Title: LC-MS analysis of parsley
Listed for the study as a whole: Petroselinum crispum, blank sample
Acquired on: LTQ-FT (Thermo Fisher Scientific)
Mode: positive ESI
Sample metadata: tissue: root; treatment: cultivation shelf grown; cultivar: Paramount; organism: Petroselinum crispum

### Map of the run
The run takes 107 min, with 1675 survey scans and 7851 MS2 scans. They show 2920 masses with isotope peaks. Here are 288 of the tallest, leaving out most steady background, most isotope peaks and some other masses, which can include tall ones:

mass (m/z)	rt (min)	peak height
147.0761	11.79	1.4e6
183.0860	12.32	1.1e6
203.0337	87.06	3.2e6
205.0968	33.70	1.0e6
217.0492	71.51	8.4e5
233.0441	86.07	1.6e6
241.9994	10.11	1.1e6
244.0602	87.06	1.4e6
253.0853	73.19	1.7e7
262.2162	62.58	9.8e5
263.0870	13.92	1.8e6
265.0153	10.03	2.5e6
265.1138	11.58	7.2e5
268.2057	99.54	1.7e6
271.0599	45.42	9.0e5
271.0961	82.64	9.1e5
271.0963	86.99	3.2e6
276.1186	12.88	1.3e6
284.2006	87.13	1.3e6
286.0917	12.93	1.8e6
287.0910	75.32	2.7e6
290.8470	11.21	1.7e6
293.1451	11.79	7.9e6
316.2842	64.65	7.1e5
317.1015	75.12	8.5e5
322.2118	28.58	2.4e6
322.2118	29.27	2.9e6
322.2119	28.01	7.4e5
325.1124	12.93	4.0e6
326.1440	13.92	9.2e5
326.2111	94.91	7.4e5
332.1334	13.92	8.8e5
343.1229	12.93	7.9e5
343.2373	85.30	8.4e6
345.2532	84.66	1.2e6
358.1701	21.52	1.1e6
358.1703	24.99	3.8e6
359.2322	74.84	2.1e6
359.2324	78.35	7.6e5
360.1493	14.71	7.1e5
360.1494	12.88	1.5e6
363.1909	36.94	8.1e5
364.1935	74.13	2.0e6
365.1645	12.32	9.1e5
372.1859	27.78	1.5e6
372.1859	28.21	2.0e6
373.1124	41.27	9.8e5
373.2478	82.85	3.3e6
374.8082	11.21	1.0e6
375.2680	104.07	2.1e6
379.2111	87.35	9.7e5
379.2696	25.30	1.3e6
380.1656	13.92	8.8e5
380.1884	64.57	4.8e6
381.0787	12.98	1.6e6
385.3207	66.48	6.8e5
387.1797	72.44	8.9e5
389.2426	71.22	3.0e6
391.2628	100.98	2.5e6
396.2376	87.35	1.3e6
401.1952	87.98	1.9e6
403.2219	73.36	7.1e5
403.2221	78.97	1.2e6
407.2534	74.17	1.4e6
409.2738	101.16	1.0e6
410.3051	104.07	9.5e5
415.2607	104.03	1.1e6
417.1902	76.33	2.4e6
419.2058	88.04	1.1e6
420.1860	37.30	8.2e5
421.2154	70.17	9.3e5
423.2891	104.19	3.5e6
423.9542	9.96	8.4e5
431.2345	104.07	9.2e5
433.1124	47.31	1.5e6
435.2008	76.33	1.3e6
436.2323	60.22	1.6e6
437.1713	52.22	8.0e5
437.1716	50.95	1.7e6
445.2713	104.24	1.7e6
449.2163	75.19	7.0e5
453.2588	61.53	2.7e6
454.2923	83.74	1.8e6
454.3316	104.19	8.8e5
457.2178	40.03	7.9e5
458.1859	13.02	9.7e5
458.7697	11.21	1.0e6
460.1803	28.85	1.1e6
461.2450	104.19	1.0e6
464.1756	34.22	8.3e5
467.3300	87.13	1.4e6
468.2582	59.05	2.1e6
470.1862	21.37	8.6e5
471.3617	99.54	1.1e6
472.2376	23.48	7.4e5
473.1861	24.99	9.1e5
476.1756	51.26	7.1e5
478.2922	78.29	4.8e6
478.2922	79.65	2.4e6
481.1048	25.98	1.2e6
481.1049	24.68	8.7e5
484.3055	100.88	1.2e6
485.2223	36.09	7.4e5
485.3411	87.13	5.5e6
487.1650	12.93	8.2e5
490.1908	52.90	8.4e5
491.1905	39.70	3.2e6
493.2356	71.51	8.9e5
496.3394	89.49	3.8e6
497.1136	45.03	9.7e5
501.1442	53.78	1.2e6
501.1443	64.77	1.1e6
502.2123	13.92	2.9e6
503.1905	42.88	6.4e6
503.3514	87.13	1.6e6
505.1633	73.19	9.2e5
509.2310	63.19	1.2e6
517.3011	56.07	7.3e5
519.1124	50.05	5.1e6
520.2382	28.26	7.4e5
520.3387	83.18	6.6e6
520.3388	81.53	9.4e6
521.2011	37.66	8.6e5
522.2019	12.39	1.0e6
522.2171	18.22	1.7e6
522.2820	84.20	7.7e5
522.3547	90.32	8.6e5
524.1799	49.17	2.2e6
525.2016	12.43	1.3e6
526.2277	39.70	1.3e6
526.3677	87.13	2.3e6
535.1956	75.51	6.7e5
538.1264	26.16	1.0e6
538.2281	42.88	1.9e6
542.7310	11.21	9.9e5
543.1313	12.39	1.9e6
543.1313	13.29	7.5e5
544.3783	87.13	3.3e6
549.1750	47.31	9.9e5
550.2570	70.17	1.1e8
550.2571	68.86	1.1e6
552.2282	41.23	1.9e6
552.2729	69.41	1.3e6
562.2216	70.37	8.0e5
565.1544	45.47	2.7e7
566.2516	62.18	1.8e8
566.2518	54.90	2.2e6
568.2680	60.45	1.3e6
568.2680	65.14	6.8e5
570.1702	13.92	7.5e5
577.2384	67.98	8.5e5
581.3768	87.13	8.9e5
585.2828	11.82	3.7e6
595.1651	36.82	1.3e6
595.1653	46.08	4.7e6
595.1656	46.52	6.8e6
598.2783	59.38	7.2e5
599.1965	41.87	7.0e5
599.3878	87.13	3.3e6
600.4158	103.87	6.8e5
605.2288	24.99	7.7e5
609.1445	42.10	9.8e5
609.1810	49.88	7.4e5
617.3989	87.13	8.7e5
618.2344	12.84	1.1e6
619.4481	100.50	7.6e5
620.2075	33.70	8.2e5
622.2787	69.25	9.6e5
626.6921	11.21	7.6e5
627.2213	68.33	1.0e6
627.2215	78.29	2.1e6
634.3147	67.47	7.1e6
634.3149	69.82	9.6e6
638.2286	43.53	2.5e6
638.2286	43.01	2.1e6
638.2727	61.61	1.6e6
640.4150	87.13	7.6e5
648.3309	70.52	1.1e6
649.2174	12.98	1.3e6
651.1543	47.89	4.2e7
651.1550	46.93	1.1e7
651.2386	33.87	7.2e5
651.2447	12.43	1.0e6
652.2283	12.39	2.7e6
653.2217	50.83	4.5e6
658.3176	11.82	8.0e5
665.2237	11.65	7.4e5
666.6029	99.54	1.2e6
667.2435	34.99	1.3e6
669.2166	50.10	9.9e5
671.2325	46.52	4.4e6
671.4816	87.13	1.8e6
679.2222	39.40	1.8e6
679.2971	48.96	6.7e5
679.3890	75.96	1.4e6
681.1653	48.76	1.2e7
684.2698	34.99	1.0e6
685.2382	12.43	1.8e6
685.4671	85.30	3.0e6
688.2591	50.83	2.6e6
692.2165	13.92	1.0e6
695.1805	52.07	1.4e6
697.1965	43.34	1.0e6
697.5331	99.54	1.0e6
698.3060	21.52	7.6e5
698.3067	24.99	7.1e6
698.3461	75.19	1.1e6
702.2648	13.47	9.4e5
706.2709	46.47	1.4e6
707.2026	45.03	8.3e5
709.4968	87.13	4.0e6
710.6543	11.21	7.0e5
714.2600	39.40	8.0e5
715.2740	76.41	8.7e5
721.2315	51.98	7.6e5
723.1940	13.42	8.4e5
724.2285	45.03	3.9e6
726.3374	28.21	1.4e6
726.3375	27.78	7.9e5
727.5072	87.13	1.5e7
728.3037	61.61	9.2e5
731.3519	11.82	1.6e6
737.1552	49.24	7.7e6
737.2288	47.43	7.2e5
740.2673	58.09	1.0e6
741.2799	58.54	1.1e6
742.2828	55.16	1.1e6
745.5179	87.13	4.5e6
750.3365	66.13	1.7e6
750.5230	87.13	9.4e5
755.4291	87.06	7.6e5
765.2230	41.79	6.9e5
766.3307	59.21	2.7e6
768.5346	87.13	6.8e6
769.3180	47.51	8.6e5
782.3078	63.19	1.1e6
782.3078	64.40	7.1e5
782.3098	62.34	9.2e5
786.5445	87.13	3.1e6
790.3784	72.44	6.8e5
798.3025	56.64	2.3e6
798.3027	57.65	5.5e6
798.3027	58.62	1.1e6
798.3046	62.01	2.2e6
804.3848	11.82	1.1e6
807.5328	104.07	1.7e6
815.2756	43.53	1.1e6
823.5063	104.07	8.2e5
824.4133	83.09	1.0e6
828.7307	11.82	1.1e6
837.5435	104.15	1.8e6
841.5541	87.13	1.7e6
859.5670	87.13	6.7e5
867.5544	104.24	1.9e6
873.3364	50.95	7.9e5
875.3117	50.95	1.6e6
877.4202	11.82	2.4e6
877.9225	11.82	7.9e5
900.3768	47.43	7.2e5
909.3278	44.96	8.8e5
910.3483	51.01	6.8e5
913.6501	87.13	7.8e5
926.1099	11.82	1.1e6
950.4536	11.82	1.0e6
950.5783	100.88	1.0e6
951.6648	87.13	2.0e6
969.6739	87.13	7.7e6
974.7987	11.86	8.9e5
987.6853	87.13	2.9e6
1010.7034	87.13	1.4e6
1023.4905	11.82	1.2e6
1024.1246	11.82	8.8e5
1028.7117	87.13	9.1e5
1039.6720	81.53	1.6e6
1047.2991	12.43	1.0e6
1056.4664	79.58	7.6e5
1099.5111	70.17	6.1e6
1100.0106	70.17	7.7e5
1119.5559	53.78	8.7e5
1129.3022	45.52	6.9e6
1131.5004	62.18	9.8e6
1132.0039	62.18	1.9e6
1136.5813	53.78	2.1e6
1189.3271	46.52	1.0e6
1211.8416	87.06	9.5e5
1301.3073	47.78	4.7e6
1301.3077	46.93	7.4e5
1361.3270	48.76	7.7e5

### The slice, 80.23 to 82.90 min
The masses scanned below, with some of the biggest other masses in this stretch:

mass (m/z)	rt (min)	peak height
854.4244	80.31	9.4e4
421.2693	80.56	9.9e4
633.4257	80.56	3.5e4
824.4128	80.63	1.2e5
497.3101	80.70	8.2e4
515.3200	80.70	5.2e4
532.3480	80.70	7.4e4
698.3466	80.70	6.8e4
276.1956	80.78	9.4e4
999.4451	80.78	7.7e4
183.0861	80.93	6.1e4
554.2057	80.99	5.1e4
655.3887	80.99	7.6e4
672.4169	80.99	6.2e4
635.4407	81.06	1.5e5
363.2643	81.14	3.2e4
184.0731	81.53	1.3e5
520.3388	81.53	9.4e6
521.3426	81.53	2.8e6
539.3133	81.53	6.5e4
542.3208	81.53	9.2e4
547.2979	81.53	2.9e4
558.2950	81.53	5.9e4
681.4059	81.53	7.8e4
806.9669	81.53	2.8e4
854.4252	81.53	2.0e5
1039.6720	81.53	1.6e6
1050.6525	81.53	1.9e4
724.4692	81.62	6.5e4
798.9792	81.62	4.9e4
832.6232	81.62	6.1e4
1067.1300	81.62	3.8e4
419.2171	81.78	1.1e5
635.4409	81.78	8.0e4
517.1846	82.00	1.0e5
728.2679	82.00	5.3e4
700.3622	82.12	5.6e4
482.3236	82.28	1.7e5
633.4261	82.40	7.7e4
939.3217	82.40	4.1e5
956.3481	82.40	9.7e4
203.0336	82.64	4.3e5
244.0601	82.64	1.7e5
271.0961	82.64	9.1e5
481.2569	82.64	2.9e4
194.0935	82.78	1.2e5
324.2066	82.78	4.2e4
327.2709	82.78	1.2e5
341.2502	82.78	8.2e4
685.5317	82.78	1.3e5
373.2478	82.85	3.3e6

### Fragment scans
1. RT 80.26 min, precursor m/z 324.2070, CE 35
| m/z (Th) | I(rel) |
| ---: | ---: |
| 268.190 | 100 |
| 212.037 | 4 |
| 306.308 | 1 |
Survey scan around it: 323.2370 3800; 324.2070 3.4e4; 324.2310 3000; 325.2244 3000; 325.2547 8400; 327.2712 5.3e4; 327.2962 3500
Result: Tentative composition C20H26N3O+. This scan alone may not settle the call. Much of the strong signal is not assigned to this ion.

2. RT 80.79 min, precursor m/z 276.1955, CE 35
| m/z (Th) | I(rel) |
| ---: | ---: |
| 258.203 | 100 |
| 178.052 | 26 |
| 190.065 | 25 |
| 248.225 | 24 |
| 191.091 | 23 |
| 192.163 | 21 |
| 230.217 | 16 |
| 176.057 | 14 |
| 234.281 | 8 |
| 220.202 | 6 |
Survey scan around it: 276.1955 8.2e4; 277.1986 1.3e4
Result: Tentative composition C17H26NO2+. Much of the strong signal is not assigned to this ion.

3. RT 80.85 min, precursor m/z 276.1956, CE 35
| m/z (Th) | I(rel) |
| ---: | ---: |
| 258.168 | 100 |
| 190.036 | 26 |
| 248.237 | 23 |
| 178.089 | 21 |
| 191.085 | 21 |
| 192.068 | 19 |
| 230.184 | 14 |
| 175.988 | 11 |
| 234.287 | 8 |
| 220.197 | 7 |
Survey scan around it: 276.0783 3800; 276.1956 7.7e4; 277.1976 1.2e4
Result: Tentative composition C17H26NO2+. Much of the strong signal is not assigned to this ion.

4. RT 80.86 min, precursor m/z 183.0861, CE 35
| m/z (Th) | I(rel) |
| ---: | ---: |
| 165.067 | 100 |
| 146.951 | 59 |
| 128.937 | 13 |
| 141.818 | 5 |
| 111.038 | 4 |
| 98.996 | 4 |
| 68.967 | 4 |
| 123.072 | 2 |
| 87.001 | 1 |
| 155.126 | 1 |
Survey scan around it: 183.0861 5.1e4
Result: Tentative composition C6H15O6+. This scan alone may not settle the call. Much of the strong signal is not assigned to this ion.

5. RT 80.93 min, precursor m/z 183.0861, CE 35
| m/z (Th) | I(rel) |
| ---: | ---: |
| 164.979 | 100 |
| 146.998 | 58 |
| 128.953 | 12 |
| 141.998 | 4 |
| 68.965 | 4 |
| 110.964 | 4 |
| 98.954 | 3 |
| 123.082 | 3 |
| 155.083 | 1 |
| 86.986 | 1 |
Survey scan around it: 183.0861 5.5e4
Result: Tentative composition C6H15O6+. Much of the strong signal is not assigned to this ion.

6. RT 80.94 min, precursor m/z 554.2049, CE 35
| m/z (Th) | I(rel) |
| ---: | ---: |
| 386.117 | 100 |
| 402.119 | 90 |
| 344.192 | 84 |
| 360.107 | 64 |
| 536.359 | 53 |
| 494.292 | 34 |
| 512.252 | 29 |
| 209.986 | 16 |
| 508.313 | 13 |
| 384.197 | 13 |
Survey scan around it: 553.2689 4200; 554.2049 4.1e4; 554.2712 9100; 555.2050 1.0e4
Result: Candidate ion formulas, none certain: C26H36NO10S+ 0.33.

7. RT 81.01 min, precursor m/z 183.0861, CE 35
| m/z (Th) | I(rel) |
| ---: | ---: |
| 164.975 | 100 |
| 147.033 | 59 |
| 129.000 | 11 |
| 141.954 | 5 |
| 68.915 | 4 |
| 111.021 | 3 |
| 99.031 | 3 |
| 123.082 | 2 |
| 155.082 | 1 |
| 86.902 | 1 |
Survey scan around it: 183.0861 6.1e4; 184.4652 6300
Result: Tentative composition C6H15O6+. This scan alone may not settle the call. Much of the strong signal is not assigned to this ion.

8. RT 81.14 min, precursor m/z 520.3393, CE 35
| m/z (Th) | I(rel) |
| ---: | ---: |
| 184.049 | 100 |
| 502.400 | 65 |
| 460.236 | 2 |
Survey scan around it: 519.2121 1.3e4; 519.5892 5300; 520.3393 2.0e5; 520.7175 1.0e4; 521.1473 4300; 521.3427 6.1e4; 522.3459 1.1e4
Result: Tentative composition C26H51NO7P+. This scan alone may not settle the call. Estimated probability 0.82.

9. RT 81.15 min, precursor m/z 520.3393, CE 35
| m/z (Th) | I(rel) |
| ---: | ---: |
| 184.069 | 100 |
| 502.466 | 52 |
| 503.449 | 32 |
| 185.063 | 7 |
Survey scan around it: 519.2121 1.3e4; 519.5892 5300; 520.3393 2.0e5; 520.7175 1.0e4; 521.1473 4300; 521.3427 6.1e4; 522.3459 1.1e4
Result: Ion formula C26H51NO7P+; adduct and structure open.

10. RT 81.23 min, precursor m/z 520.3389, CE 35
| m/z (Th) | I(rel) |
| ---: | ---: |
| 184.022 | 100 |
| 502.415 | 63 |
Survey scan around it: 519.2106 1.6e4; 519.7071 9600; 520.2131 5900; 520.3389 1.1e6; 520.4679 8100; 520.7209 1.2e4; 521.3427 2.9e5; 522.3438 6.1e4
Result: Tentative composition C26H51NO7P+. This scan alone may not settle the call. Much of the strong signal is not assigned to this ion.

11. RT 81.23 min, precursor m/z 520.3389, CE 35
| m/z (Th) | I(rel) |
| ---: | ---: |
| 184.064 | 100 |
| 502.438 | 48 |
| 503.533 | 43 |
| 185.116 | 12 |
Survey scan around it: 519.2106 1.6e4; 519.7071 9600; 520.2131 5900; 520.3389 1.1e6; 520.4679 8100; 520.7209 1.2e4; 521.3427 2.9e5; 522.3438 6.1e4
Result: Tentative composition C26H51NO7P+. This scan alone may not settle the call.

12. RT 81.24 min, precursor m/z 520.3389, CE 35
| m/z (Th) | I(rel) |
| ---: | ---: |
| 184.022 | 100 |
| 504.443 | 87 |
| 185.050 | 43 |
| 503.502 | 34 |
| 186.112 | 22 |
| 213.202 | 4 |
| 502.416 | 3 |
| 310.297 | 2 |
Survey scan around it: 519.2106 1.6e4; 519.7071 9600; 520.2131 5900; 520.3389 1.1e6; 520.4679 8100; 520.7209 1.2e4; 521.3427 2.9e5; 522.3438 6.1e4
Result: Tentative composition C26H51NO7P+. This scan alone may not settle the call. Much of the strong signal is not assigned to this ion.

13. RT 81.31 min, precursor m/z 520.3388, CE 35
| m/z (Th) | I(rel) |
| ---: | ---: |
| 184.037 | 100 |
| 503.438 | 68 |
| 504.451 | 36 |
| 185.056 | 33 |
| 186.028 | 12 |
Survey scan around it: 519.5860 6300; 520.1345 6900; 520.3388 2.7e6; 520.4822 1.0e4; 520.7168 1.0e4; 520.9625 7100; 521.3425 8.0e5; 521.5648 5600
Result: Tentative composition C26H51NO7P+. This scan alone may not settle the call.

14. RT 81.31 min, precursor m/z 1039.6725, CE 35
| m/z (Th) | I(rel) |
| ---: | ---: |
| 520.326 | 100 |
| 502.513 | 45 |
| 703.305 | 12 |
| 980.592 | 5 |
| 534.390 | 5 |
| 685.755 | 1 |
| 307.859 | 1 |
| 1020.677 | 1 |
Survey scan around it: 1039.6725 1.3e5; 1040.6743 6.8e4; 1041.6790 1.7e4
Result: Tentative composition C52H101N2O14P2+. This ion alone may not settle the call. Much of the strong signal is not assigned to this ion.

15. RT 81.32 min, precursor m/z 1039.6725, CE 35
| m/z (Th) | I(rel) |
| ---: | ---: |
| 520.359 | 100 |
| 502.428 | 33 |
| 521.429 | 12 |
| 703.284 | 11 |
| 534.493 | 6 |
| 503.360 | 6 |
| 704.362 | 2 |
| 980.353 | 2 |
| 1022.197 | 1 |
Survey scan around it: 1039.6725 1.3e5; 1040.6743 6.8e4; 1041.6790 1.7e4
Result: Tentative composition C52H101N2O14P2+. This ion alone may not settle the call. Much of the strong signal is not assigned to this ion.

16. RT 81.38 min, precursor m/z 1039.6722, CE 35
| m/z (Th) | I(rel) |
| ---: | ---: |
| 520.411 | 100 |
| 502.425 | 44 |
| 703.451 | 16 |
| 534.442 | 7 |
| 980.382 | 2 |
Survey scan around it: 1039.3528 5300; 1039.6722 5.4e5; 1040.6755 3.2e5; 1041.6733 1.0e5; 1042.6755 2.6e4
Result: Tentative composition C52H101N2O14P2+. This ion alone may not settle the call. Much of the strong signal is not assigned to this ion.

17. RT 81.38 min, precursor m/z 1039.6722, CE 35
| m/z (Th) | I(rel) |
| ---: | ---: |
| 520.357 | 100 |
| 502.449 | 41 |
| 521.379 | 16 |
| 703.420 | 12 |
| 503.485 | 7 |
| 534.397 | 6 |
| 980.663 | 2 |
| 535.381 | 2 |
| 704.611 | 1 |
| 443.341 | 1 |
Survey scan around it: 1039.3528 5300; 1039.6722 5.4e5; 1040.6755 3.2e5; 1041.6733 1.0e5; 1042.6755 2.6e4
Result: Tentative composition C52H101N2O14P2+. This ion alone may not settle the call. Much of the strong signal is not assigned to this ion.

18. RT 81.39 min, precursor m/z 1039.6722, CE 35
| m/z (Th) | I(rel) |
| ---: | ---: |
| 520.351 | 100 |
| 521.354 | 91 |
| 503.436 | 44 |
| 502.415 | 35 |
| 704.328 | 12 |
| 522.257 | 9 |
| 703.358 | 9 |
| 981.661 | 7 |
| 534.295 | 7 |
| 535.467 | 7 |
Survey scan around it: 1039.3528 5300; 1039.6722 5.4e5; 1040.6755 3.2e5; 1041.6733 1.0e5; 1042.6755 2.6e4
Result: Tentative composition C52H101N2O14P2+. This ion alone may not settle the call. Much of the strong signal is not assigned to this ion.

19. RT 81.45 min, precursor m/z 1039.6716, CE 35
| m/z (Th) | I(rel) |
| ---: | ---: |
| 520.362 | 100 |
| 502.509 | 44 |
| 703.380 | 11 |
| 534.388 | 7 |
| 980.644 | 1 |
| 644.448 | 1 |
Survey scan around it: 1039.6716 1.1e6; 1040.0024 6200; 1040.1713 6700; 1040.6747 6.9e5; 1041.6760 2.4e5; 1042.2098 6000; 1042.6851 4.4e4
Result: Tentative composition C52H101N2O14P2+. This ion alone may not settle the call. Much of the strong signal is not assigned to this ion.

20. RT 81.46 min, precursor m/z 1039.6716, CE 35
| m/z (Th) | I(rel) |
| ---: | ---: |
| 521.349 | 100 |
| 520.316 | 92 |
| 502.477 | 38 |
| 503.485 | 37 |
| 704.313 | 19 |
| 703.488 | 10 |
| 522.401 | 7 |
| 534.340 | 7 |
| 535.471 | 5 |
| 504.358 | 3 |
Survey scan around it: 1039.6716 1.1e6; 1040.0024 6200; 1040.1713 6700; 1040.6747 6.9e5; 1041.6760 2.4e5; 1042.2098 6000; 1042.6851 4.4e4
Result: Tentative composition C52H101N2O14P2+. This ion alone may not settle the call. Much of the strong signal is not assigned to this ion.

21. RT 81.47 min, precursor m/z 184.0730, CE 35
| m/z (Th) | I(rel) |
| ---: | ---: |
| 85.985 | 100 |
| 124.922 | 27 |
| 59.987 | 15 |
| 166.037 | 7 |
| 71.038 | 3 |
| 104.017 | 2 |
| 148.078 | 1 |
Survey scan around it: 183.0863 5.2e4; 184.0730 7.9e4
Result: Tentative composition C5H15NO4P+. May be an in-source fragment. Much of the strong signal is not assigned to this ion.

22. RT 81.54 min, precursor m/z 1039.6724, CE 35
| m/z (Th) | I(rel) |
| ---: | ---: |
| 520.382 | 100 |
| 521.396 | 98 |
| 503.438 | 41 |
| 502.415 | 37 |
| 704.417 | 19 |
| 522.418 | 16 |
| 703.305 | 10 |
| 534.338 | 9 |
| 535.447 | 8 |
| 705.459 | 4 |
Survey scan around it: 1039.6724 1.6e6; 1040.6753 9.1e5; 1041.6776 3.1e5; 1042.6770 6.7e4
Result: Tentative composition C52H101N2O14P2+. This ion alone may not settle the call. Much of the strong signal is not assigned to this ion.

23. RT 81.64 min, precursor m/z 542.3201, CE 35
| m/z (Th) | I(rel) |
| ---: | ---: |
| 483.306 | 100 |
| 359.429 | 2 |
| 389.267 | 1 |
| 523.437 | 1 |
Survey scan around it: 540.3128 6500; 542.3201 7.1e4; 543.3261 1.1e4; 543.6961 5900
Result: This mass peaks at the same time as that of scan 8, and the two masses fit one molecule, C26H50NO7P, as [M+H]+ there and [M+Na]+ here. So this ion is probably C26H50NNaO7P+.

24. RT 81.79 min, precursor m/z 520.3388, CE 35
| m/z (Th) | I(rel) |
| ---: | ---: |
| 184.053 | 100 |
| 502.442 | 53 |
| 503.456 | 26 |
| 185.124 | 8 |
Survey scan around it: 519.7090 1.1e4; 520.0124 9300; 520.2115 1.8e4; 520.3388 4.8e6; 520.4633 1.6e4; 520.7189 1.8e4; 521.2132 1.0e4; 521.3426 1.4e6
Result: Tentative composition C26H51NO7P+. Estimated probability 0.50.

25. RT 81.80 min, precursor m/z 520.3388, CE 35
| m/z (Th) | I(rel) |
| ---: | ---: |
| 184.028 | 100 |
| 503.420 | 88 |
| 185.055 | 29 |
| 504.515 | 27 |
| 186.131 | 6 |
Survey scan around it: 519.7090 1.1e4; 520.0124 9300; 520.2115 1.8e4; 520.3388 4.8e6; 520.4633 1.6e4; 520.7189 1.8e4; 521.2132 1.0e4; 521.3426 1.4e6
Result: Tentative composition C26H51NO7P+. This scan alone may not settle the call. Much of the strong signal is not assigned to this ion.

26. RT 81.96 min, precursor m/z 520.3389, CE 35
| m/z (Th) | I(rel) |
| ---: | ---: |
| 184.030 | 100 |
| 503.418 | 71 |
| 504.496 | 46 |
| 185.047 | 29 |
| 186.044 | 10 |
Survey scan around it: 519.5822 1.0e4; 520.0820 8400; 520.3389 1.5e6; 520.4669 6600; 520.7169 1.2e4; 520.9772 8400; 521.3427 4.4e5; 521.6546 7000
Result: Tentative composition C26H51NO7P+.

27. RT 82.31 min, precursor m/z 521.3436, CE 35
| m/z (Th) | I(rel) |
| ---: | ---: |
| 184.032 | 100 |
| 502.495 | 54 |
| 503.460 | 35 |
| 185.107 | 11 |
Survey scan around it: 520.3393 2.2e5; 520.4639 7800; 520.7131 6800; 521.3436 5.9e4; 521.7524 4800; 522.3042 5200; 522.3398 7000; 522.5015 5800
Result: Tentative composition C26H51NO7P+. The selected precursor is its M+1 isotope peak.

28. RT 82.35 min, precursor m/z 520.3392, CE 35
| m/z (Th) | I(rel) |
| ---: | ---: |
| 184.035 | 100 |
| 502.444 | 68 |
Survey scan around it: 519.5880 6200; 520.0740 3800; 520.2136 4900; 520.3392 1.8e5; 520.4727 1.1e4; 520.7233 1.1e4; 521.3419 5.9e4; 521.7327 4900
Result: Tentative composition C26H51NO7P+. This scan alone may not settle the call.

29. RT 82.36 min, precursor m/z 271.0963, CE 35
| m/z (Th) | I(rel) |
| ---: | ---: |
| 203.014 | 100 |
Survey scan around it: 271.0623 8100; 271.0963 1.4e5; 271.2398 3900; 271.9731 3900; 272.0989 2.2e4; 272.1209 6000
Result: Tentative composition C16H15O4+. This scan alone may not settle the call. Much of the strong signal is not assigned to this ion.

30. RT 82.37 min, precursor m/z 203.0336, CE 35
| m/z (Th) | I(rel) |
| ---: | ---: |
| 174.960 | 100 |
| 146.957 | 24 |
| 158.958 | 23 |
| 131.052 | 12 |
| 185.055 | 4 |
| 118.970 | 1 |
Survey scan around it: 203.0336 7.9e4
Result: Reads as inorganic or metal-containing ion. Estimated probability 0.65.

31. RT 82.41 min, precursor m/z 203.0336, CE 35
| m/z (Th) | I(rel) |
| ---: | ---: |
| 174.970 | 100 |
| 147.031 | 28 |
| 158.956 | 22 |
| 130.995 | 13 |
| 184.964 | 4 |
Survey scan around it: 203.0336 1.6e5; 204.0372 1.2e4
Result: Reads as inorganic or metal-containing ion. Estimated probability 0.65.

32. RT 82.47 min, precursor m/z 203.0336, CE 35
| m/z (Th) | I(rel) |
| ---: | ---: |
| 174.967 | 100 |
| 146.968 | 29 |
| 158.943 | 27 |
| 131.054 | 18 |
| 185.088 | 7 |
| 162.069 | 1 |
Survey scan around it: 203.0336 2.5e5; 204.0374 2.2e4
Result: Reads as inorganic or metal-containing ion. Estimated probability 0.65.

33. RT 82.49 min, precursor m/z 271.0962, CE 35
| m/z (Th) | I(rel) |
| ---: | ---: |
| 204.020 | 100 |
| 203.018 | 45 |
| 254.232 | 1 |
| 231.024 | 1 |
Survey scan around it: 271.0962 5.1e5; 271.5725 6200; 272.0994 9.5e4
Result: Tentative composition C16H15O4+. This scan alone may not settle the call.

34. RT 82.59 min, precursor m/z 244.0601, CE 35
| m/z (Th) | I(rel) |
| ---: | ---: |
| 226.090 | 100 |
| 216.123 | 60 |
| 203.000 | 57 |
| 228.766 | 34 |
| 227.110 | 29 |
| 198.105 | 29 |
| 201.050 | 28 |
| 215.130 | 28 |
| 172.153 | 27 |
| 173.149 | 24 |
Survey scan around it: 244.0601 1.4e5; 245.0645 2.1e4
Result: Not annotated.

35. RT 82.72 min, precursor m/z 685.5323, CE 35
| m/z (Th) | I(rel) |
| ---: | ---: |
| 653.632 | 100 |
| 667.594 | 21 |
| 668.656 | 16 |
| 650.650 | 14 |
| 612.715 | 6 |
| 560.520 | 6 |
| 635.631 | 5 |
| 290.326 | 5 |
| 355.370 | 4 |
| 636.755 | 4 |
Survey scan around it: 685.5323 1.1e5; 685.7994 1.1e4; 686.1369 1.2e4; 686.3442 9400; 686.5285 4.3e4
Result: Reads as inorganic or metal-containing ion. Estimated probability 0.65.

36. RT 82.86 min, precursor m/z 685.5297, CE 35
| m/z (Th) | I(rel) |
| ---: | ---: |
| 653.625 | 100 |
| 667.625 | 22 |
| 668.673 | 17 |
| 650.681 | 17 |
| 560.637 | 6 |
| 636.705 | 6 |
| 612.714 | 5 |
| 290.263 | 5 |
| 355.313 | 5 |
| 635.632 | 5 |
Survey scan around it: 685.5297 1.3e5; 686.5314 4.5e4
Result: Reads as inorganic or metal-containing ion. Estimated probability 0.65.

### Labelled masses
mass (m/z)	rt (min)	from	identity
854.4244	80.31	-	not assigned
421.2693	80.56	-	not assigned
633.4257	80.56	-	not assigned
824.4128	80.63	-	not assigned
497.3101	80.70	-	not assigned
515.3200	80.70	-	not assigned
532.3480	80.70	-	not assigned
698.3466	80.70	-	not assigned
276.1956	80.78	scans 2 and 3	tentatively C17H26NO2+ (the spectrum may be mixed)
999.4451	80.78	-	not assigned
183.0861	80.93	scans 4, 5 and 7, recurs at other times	tentatively C6H15O6+ (the spectrum may be mixed) (perhaps background, or a peak's tail)
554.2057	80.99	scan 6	not assigned
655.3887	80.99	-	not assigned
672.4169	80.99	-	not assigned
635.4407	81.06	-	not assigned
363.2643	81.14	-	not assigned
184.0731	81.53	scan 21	tentatively C5H15NO4P+ (the spectrum may be mixed)
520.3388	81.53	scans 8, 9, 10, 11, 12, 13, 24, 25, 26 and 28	tentatively C26H51NO7P+, which with 542.3208 and 558.2950 fits [M+H]+ of C26H50NO7P
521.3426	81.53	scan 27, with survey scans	probably an isotope peak of 520.3388
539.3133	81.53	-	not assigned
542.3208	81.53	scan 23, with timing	probably [M+Na]+ of the molecule that gives 520.3388 (tentatively C26H50NO7P)
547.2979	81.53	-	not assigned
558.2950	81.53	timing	probably [M+K]+ of the molecule that gives 520.3388 (tentatively C26H50NO7P)
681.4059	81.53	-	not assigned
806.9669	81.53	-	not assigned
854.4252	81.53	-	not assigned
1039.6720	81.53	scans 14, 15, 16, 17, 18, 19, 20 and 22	tentatively C52H101N2O14P2+ (the spectrum may be mixed)
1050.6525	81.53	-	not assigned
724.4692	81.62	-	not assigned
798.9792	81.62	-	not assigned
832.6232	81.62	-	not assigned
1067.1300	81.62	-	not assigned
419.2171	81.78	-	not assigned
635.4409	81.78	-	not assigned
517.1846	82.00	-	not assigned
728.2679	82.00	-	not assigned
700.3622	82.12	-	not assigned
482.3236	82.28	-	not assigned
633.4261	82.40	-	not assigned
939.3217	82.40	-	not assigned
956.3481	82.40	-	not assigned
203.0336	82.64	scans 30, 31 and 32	probably an inorganic or metal-containing ion
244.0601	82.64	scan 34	not assigned
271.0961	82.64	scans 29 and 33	tentatively C16H15O4+ (the spectrum may be mixed)
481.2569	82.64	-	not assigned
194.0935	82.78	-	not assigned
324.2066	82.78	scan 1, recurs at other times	tentatively C20H26N3O+ (the spectrum may be mixed) (perhaps background, or a peak's tail)
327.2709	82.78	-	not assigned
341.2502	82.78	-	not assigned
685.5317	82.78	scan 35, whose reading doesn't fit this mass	not assigned
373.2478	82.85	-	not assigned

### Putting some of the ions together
- At 81.53 min, 3 masses probably come from one molecule, C26H50NO7P: 520.3388 [M+H]+, 542.3208 [M+Na]+ and 558.2950 [M+K]+.